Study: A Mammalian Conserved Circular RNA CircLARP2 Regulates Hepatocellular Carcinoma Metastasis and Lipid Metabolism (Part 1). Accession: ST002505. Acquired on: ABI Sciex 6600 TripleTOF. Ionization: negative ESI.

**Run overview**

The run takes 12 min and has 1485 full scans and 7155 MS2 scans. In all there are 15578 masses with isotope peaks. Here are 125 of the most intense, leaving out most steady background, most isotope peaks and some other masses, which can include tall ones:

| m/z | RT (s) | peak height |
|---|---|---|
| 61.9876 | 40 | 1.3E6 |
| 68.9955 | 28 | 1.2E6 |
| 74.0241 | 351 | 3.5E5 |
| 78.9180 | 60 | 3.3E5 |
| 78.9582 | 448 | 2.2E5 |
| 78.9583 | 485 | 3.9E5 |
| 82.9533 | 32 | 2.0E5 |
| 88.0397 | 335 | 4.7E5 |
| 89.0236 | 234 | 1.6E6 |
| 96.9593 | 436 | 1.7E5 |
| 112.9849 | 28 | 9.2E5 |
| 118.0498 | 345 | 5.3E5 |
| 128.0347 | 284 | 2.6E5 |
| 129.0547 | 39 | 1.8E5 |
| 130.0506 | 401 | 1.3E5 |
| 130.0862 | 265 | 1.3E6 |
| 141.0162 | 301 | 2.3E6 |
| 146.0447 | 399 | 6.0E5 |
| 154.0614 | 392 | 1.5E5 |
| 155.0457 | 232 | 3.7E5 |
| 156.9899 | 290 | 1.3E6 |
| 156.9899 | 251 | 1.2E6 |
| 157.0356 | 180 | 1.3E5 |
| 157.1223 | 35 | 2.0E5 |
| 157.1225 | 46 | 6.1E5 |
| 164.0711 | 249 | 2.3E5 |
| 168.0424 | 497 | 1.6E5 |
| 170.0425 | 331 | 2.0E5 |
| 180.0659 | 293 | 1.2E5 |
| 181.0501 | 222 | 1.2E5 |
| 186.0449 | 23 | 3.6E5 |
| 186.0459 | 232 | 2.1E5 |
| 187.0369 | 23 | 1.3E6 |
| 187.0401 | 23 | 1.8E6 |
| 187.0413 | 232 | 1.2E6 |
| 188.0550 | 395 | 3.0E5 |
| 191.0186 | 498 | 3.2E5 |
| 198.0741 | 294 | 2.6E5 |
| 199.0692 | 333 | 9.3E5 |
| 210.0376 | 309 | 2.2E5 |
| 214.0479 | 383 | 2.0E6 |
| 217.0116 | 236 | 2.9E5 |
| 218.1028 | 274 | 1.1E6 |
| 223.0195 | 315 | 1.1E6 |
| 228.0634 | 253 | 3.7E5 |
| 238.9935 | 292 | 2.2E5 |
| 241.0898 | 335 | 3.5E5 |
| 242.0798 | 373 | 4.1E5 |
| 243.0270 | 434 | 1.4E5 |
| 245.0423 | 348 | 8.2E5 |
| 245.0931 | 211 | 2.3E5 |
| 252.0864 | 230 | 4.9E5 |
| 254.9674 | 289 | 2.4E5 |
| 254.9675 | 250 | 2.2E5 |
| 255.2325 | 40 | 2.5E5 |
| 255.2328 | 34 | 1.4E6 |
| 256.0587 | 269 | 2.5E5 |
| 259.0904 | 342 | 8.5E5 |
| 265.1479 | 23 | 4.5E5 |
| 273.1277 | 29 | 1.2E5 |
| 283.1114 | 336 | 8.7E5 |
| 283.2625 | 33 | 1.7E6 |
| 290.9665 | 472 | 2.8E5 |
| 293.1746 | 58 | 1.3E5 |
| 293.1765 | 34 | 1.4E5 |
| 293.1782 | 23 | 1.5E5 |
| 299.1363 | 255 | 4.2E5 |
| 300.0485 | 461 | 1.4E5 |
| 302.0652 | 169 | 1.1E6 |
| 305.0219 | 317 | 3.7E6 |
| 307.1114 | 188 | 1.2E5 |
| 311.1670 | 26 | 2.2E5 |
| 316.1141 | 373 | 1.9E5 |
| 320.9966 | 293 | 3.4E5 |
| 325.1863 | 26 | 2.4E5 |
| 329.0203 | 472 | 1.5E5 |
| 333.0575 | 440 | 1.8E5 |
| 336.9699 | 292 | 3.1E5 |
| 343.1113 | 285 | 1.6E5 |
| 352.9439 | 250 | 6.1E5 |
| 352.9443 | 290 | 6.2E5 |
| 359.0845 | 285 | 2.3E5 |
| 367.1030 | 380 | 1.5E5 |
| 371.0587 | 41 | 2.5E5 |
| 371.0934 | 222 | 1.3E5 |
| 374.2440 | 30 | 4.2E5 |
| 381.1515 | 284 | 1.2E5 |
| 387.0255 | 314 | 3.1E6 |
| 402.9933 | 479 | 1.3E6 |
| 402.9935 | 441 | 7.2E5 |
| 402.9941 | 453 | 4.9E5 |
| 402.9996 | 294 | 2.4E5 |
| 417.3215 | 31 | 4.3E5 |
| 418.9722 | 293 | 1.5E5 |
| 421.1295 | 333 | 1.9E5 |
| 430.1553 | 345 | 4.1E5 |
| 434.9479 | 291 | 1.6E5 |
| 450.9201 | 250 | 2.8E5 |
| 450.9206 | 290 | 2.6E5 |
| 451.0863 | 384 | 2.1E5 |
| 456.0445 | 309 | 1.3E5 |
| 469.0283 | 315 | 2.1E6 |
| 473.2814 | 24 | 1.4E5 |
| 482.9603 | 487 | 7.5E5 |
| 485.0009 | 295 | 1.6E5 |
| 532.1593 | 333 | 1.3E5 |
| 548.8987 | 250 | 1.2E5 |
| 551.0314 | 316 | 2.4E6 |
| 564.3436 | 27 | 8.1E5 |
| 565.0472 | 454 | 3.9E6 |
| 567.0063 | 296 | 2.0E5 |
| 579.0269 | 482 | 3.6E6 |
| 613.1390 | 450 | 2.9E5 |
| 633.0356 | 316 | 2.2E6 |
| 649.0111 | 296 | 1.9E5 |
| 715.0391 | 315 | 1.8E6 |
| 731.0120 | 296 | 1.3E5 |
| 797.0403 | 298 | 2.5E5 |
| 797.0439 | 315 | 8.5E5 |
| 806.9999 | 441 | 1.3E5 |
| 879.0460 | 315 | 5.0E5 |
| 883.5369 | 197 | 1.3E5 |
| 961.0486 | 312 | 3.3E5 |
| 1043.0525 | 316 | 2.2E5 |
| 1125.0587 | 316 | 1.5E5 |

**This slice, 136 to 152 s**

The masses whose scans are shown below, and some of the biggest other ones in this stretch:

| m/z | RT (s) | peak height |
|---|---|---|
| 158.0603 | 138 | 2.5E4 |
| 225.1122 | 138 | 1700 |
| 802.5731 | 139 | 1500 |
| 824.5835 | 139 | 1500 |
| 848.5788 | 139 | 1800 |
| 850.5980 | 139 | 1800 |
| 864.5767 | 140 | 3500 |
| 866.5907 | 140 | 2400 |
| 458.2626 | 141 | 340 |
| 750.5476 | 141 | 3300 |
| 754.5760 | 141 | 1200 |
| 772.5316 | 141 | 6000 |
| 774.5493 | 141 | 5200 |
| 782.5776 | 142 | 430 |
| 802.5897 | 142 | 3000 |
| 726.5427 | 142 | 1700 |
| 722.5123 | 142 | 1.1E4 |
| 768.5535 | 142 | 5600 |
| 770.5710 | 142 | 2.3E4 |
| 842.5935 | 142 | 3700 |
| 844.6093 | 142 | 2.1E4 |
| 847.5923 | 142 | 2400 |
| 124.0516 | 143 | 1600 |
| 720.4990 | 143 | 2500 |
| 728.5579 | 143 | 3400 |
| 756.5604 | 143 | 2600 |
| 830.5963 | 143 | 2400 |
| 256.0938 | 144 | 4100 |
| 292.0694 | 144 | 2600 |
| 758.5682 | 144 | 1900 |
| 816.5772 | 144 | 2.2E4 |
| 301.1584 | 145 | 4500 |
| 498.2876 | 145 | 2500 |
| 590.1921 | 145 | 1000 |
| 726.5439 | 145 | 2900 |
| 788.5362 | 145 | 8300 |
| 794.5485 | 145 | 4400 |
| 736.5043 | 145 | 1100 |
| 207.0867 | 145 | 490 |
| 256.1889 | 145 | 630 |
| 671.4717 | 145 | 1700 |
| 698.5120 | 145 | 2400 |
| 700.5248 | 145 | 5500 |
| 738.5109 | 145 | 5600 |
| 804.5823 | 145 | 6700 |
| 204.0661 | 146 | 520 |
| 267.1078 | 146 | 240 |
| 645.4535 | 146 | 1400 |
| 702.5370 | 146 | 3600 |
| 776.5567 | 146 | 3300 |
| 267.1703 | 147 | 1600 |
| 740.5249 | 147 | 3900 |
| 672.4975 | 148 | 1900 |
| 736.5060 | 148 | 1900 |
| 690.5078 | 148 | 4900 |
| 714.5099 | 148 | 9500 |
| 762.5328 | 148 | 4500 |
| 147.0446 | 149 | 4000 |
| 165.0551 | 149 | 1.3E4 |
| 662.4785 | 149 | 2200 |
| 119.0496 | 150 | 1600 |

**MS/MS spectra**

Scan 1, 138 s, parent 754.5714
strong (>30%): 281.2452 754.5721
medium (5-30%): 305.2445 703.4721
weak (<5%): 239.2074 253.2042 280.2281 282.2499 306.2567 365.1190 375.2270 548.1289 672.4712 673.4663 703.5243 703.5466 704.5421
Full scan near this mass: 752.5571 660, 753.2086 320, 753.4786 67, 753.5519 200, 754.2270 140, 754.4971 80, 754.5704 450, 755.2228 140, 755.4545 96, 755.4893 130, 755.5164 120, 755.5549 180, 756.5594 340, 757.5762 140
Ion formula probably C43H81NO7P-. A better scan would help confirm this. The spectrum may be mixed.

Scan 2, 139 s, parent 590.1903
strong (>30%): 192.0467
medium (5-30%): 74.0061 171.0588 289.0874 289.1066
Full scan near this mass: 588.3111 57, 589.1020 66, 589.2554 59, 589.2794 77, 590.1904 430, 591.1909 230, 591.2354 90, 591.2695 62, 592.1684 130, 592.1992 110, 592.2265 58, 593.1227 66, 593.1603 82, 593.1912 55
Formula candidates: C35H29FN3O3S- 0.30. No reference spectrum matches.

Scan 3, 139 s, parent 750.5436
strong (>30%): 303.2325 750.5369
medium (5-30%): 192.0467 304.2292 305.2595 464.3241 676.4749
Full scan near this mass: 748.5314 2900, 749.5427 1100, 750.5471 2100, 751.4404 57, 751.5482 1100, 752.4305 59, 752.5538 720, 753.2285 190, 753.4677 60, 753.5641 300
Ion C43H77NO7P-, likely [M-H]- of C43H78NO7P; structure open.
Peak formulas, by exact mass:
303.2325 = C20H31O2-
304.2292 = C19H30NO2-
750.5369 = C43H77NO7P- (precursor)

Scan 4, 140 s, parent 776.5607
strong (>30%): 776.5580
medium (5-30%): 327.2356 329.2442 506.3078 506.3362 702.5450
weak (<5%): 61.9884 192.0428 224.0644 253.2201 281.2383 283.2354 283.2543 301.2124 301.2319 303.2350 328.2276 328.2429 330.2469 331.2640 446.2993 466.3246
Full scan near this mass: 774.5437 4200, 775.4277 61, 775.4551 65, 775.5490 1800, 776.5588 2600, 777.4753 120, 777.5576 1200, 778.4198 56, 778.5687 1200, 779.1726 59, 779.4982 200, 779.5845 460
Ion formula probably C45H79NO7P-.

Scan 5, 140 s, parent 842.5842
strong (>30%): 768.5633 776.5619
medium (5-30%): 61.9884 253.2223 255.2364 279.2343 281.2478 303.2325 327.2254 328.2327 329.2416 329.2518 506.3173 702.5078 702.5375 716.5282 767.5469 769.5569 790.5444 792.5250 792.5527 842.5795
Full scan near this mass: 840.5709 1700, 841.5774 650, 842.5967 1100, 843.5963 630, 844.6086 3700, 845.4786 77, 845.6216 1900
Ion formula probably C46H85NO10P-. A better scan would help confirm this.
Peak formulas, by exact mass:
279.2343 = C18H31O2-
281.2478 = C18H33O2-
303.2325 = C20H31O2-
702.5078 = C38H73NO8P-
702.5375 = C43H75O5P-•
792.5250 = C45H77O9P-•
792.5527 = C45H79NO8P-

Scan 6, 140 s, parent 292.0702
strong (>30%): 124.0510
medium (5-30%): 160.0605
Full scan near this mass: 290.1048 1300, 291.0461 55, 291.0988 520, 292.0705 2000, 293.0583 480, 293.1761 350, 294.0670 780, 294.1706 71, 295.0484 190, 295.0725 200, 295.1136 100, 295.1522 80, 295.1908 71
Ion formula probably C10H15ClN3O5-. Another ion of the same compound would help confirm this.
Peak formulas, by exact mass:
124.0510 = C5H6N3O-
160.0605 = C6H10NO4-

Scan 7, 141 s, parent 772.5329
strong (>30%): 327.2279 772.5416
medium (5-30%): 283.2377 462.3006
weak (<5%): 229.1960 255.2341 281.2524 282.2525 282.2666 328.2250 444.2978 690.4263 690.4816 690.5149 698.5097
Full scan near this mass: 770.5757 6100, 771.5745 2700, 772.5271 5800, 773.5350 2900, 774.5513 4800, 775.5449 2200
Elutes with scan 3, and together they fit one molecule, C43H78NO7P, as [M-H]- there and [M+Na-2H]- here. From this scan alone: [M-H]- of C45H76NO7P. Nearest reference: PE O-40:8; the fit is partial. Compound class: ether phosphatidylethanolamine.
Peak formulas, by exact mass:
229.1960 = C17H25-
327.2279 = C15H36O5P-
328.2250 = C14H35NO5P-

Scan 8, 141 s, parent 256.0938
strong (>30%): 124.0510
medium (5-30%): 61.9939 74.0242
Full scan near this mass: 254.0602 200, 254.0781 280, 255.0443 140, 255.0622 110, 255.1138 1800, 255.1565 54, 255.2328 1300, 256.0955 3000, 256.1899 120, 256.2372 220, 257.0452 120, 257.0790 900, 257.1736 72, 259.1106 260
Ion C10H14N3O5-, likely [M-H]- of C10H15N3O5; structure open. A better scan would help confirm this.
Peak formulas, by exact mass:
74.0242 = C2H4NO2-
124.0510 = C5H6N3O-

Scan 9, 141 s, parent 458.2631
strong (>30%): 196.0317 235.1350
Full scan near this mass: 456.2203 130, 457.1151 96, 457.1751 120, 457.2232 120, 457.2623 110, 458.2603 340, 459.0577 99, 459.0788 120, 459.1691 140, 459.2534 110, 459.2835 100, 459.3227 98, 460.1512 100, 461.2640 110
Composition C21H42NNaO6P-; not identified further. Class: Glycerophospholipids. Another ion of the same compound would help confirm this.
Peak formulas, by exact mass:
235.1350 = C14H19O3-

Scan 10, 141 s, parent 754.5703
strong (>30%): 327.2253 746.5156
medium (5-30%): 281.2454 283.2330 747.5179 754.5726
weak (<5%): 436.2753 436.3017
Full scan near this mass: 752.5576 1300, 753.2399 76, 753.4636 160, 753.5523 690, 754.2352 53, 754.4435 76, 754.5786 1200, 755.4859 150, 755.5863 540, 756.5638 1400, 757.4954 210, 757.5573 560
Ion formula probably C43H81NO7P-. A better scan would help confirm this. Much of the strong signal is not assigned to this ion.

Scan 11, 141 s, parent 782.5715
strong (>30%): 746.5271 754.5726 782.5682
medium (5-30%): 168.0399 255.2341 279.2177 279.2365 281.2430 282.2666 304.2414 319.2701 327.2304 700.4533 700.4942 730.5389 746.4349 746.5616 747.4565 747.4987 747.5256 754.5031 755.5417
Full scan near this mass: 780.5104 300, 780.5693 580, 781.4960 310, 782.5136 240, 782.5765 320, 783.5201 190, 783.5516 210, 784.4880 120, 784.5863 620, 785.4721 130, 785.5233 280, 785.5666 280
Ion formula probably C44H81NO8P-. The spectrum may be mixed.
Peak formulas, by exact mass:
255.2341 = C16H31O2-
279.2177 = C14H31O5-
700.4942 = C38H71NO8P-
730.5389 = C40H77NO8P-
746.5271 = C44H75O7P-•
754.5726 = C43H81NO7P-
755.5417 = C42H78NO8P-•
782.5682 = C44H81NO8P- (precursor)

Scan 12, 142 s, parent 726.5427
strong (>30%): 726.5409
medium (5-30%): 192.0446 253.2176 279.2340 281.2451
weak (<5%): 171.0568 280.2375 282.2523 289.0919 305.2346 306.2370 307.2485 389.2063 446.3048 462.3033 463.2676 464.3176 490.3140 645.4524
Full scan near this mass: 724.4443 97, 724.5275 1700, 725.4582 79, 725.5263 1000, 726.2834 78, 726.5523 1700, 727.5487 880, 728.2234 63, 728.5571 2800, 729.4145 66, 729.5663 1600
Composition C41H77NO7P-; not identified further.
Peak formulas, by exact mass:
253.2176 = C16H29O2-
279.2340 = C18H31O2-
446.3048 = C23H45NO5P-
726.5409 = C41H77NO7P- (precursor)

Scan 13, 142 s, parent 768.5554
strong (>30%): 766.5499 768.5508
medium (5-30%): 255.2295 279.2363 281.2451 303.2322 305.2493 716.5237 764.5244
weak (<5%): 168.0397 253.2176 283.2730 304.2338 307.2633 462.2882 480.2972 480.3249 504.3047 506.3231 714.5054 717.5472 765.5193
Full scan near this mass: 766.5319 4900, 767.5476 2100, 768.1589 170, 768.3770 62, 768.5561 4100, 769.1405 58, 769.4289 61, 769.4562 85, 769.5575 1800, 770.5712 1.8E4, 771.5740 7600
Ion formula probably C43H79NO8P-.

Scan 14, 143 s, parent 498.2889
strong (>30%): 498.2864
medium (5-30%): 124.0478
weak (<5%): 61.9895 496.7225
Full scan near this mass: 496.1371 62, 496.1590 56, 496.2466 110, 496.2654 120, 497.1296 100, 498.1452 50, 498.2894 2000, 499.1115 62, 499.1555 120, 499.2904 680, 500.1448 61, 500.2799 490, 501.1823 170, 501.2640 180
Ion formula probably C26H44NO6S-.

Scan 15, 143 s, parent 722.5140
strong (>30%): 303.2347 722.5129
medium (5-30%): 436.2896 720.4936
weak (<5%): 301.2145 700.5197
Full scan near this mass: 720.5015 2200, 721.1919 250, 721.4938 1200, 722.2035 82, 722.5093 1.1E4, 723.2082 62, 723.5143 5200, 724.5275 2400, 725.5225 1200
Ion C41H73NO7P-, likely [M-H]- of C41H74NO7P; structure open. Class: Glycerophospholipids.

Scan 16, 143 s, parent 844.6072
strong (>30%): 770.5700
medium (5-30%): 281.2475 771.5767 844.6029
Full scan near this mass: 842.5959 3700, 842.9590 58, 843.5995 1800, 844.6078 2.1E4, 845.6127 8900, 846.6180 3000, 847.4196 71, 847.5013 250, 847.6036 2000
Likely the lipid PC 36:2 (C44H84NO8P, [M+CH3COO]-).
Peak formulas, by exact mass:
281.2475 = C18H33O2-
770.5700 = C43H81NO8P-
844.6029 = C46H87NO10P- (precursor)

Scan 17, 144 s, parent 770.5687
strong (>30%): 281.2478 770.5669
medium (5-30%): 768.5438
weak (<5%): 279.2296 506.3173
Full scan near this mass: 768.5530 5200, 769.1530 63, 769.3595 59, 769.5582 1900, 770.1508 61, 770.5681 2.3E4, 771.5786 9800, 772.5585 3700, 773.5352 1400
Comes out with scan 16, whose fragments include this mass, so it may be a piece formed before the scan. Going by this scan only: Ion C43H81NO8P-, likely [M-H]- of C43H82NO8P; structure open. Class: Glycerophospholipids.
Peak formulas, by exact mass:
281.2478 = C18H33O2-
770.5669 = C43H81NO8P- (precursor)
Possible structures for C43H82NO8P [M-H]- (probability):
PE-NMe2(18:1(11Z)/18:1(9Z)), CCCCCCC=CCCCCCCCCCC(=O)OCC(COP(=O)(O)OCCN(C)C)OC(=O)CCCCCCCC=CCCCCCCCC 0.14
something else 0.86

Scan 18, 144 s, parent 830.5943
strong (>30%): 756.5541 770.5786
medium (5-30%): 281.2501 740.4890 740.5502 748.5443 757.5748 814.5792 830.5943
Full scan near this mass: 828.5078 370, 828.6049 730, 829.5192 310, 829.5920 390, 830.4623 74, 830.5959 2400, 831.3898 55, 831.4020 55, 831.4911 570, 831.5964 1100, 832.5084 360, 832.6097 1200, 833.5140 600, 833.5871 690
Elutes with scan 16, and together they fit one molecule, C44H84NO8P, as [M+CH3COO]- there and [M+HCOO]- here. So this ion is probably C45H85NO10P-.
Peak formulas, by exact mass:
740.5502 = C45H74NO7-
748.5443 = C40H79NO9P-
756.5541 = C42H79NO8P-
757.5748 = C43H82O8P-
830.5943 = C45H85NO10P- (precursor)

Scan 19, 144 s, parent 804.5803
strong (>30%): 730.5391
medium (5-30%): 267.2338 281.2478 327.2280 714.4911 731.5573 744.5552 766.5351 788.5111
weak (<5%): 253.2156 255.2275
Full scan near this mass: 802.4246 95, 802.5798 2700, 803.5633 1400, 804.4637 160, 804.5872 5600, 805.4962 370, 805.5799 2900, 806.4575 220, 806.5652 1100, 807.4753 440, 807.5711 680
[M+CH3COO]- of C41H80NO8P. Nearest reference: PC 33:1; the fit is partial. Compound class: phosphatidylcholine.
Peak formulas, by exact mass:
253.2156 = C16H29O2-
267.2338 = C17H31O2-
281.2478 = C18H33O2-
730.5391 = C40H77NO8P-

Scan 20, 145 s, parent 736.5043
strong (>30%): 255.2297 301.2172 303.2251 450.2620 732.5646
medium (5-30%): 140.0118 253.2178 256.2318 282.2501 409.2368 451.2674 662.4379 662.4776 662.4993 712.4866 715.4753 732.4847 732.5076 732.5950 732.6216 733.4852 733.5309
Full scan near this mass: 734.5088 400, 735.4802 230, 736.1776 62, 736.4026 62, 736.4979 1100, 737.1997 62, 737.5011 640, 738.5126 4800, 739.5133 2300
Composition C39H76ClNO7P-; not identified further. Another ion of the same compound would help confirm this.

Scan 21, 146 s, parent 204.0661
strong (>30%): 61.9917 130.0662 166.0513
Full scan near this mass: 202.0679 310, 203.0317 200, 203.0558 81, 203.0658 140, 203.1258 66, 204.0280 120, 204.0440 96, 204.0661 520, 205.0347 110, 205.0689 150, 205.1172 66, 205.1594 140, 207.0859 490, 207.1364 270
Ion formula probably C11H10NO3-.
Peak formulas, by exact mass:
130.0662 = C9H8N-
166.0513 = C8H8NO3-

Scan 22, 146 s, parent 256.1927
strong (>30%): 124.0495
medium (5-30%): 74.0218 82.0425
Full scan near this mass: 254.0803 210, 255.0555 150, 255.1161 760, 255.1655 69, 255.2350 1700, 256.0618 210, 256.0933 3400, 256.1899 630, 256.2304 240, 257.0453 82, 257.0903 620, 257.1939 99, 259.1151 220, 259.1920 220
Ion formula probably C14H26NO3-. A better scan would help confirm this. Much of the strong signal is not assigned to this ion. The spectrum may be mixed.

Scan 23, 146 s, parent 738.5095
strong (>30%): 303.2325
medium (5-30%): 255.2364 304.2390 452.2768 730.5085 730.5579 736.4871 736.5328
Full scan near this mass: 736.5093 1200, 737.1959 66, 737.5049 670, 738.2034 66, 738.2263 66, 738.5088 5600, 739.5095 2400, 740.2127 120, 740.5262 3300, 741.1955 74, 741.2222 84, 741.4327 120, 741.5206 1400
Likely the lipid PE 36:4 (C41H74NO8P, [M-H]-).
Peak formulas, by exact mass:
303.2325 = C20H31O2-
452.2768 = C21H43NO7P-

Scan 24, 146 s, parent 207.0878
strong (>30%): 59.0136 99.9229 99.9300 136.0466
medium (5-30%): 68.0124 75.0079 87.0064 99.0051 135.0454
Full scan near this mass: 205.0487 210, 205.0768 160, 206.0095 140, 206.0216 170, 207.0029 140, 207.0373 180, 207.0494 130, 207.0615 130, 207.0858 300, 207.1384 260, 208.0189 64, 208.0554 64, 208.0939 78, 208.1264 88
Low-mass fragments fit 75.0079 C2H3O3-, 59.0136 C2H3O2-. No confident formula. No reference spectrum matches. The spectrum may be mixed.

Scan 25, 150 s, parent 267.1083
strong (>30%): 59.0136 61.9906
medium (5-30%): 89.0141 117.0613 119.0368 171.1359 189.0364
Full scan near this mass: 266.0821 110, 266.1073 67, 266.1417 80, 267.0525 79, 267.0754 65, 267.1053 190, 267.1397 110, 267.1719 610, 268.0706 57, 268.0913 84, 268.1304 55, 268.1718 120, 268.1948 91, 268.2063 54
Ion formula probably C10H19O8-. Much of the strong signal is not assigned to this ion.

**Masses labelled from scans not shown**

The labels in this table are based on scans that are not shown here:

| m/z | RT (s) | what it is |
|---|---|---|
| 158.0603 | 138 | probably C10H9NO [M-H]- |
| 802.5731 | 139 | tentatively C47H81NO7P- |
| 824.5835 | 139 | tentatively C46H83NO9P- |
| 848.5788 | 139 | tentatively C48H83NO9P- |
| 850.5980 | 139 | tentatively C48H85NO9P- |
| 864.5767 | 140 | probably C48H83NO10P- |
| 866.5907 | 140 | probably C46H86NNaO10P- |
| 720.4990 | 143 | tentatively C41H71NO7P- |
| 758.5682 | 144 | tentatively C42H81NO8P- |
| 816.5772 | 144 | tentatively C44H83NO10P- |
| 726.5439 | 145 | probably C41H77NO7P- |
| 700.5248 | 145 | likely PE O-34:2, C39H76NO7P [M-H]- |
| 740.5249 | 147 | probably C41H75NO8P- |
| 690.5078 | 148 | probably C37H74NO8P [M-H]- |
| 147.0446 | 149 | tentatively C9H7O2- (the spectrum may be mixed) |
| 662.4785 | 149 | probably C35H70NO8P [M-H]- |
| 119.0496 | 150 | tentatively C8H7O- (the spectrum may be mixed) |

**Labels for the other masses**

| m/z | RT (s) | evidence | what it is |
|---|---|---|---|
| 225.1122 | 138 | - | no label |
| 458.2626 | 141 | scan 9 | probably C21H42NNaO6P- |
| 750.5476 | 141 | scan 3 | probably C43H78NO7P [M-H]- |
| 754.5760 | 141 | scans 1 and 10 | tentatively C43H81NO7P- (the spectrum may be mixed) |
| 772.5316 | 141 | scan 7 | tentatively PE O-40:8 or an isomer, C45H76NO7P [M-H]- |
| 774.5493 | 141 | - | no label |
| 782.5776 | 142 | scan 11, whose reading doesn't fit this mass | no label |
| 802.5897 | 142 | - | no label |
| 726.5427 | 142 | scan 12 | C41H77NO7P- |
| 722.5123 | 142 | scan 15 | probably C41H74NO7P [M-H]- |
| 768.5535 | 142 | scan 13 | tentatively C43H79NO8P- |
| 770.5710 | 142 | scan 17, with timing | C43H81NO8P-, probably an in-source fragment of the molecule that gives 844.6093 (likely PC 36:2) |
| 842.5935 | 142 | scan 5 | tentatively C46H85NO10P- |
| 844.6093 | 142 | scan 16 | likely PC 36:2, C44H84NO8P [M+CH3COO]- |
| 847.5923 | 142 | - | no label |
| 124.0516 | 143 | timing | probably an in-source fragment of the molecule that gives 256.0938 (C10H15N3O5) |
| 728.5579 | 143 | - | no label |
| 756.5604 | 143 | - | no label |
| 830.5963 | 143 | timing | probably [M+HCOO]- of the molecule that gives 844.6093 (likely PC 36:2) |
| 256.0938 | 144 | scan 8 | probably C10H15N3O5 [M-H]- |
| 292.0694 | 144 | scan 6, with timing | probably [M+Cl]- of the molecule that gives 256.0938 (C10H15N3O5) |
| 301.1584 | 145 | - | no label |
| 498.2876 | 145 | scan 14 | tentatively C26H44NO6S- |
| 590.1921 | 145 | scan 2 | no label |
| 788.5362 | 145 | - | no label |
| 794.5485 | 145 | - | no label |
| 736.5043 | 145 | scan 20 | probably C39H76ClNO7P- |
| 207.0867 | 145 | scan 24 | no label |
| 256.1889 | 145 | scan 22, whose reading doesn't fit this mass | no label |
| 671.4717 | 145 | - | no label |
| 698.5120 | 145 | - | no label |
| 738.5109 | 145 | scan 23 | likely PE 36:4, C41H74NO8P [M-H]- |
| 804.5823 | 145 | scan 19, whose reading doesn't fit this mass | no label |
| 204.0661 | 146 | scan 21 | tentatively C11H10NO3- |
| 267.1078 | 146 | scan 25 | tentatively C10H19O8- (the spectrum may be mixed) |
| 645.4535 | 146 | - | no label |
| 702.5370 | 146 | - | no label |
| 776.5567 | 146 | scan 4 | tentatively C45H79NO7P- |
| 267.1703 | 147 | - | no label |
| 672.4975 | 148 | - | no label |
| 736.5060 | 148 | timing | probably [M+Cl]- of the molecule that gives 700.5248 (likely PE O-34:2) |
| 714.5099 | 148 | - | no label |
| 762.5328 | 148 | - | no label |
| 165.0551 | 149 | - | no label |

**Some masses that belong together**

- At 142 s, 3 masses probably come from one molecule, likely PC 36:2 (C44H84NO8P): 844.6093 [M+CH3COO]-, 830.5963 [M+HCOO]- and 770.5710 fragment.
- At 144 s, 3 masses probably come from one molecule, C10H15N3O5: 256.0938 [M-H]-, 292.0694 [M+Cl]- and 124.0516 fragment.
- At 145 s, 2 masses probably come from one molecule, likely PE O-34:2 (C39H76NO7P): 700.5248 [M-H]- and 736.5060 [M+Cl]-.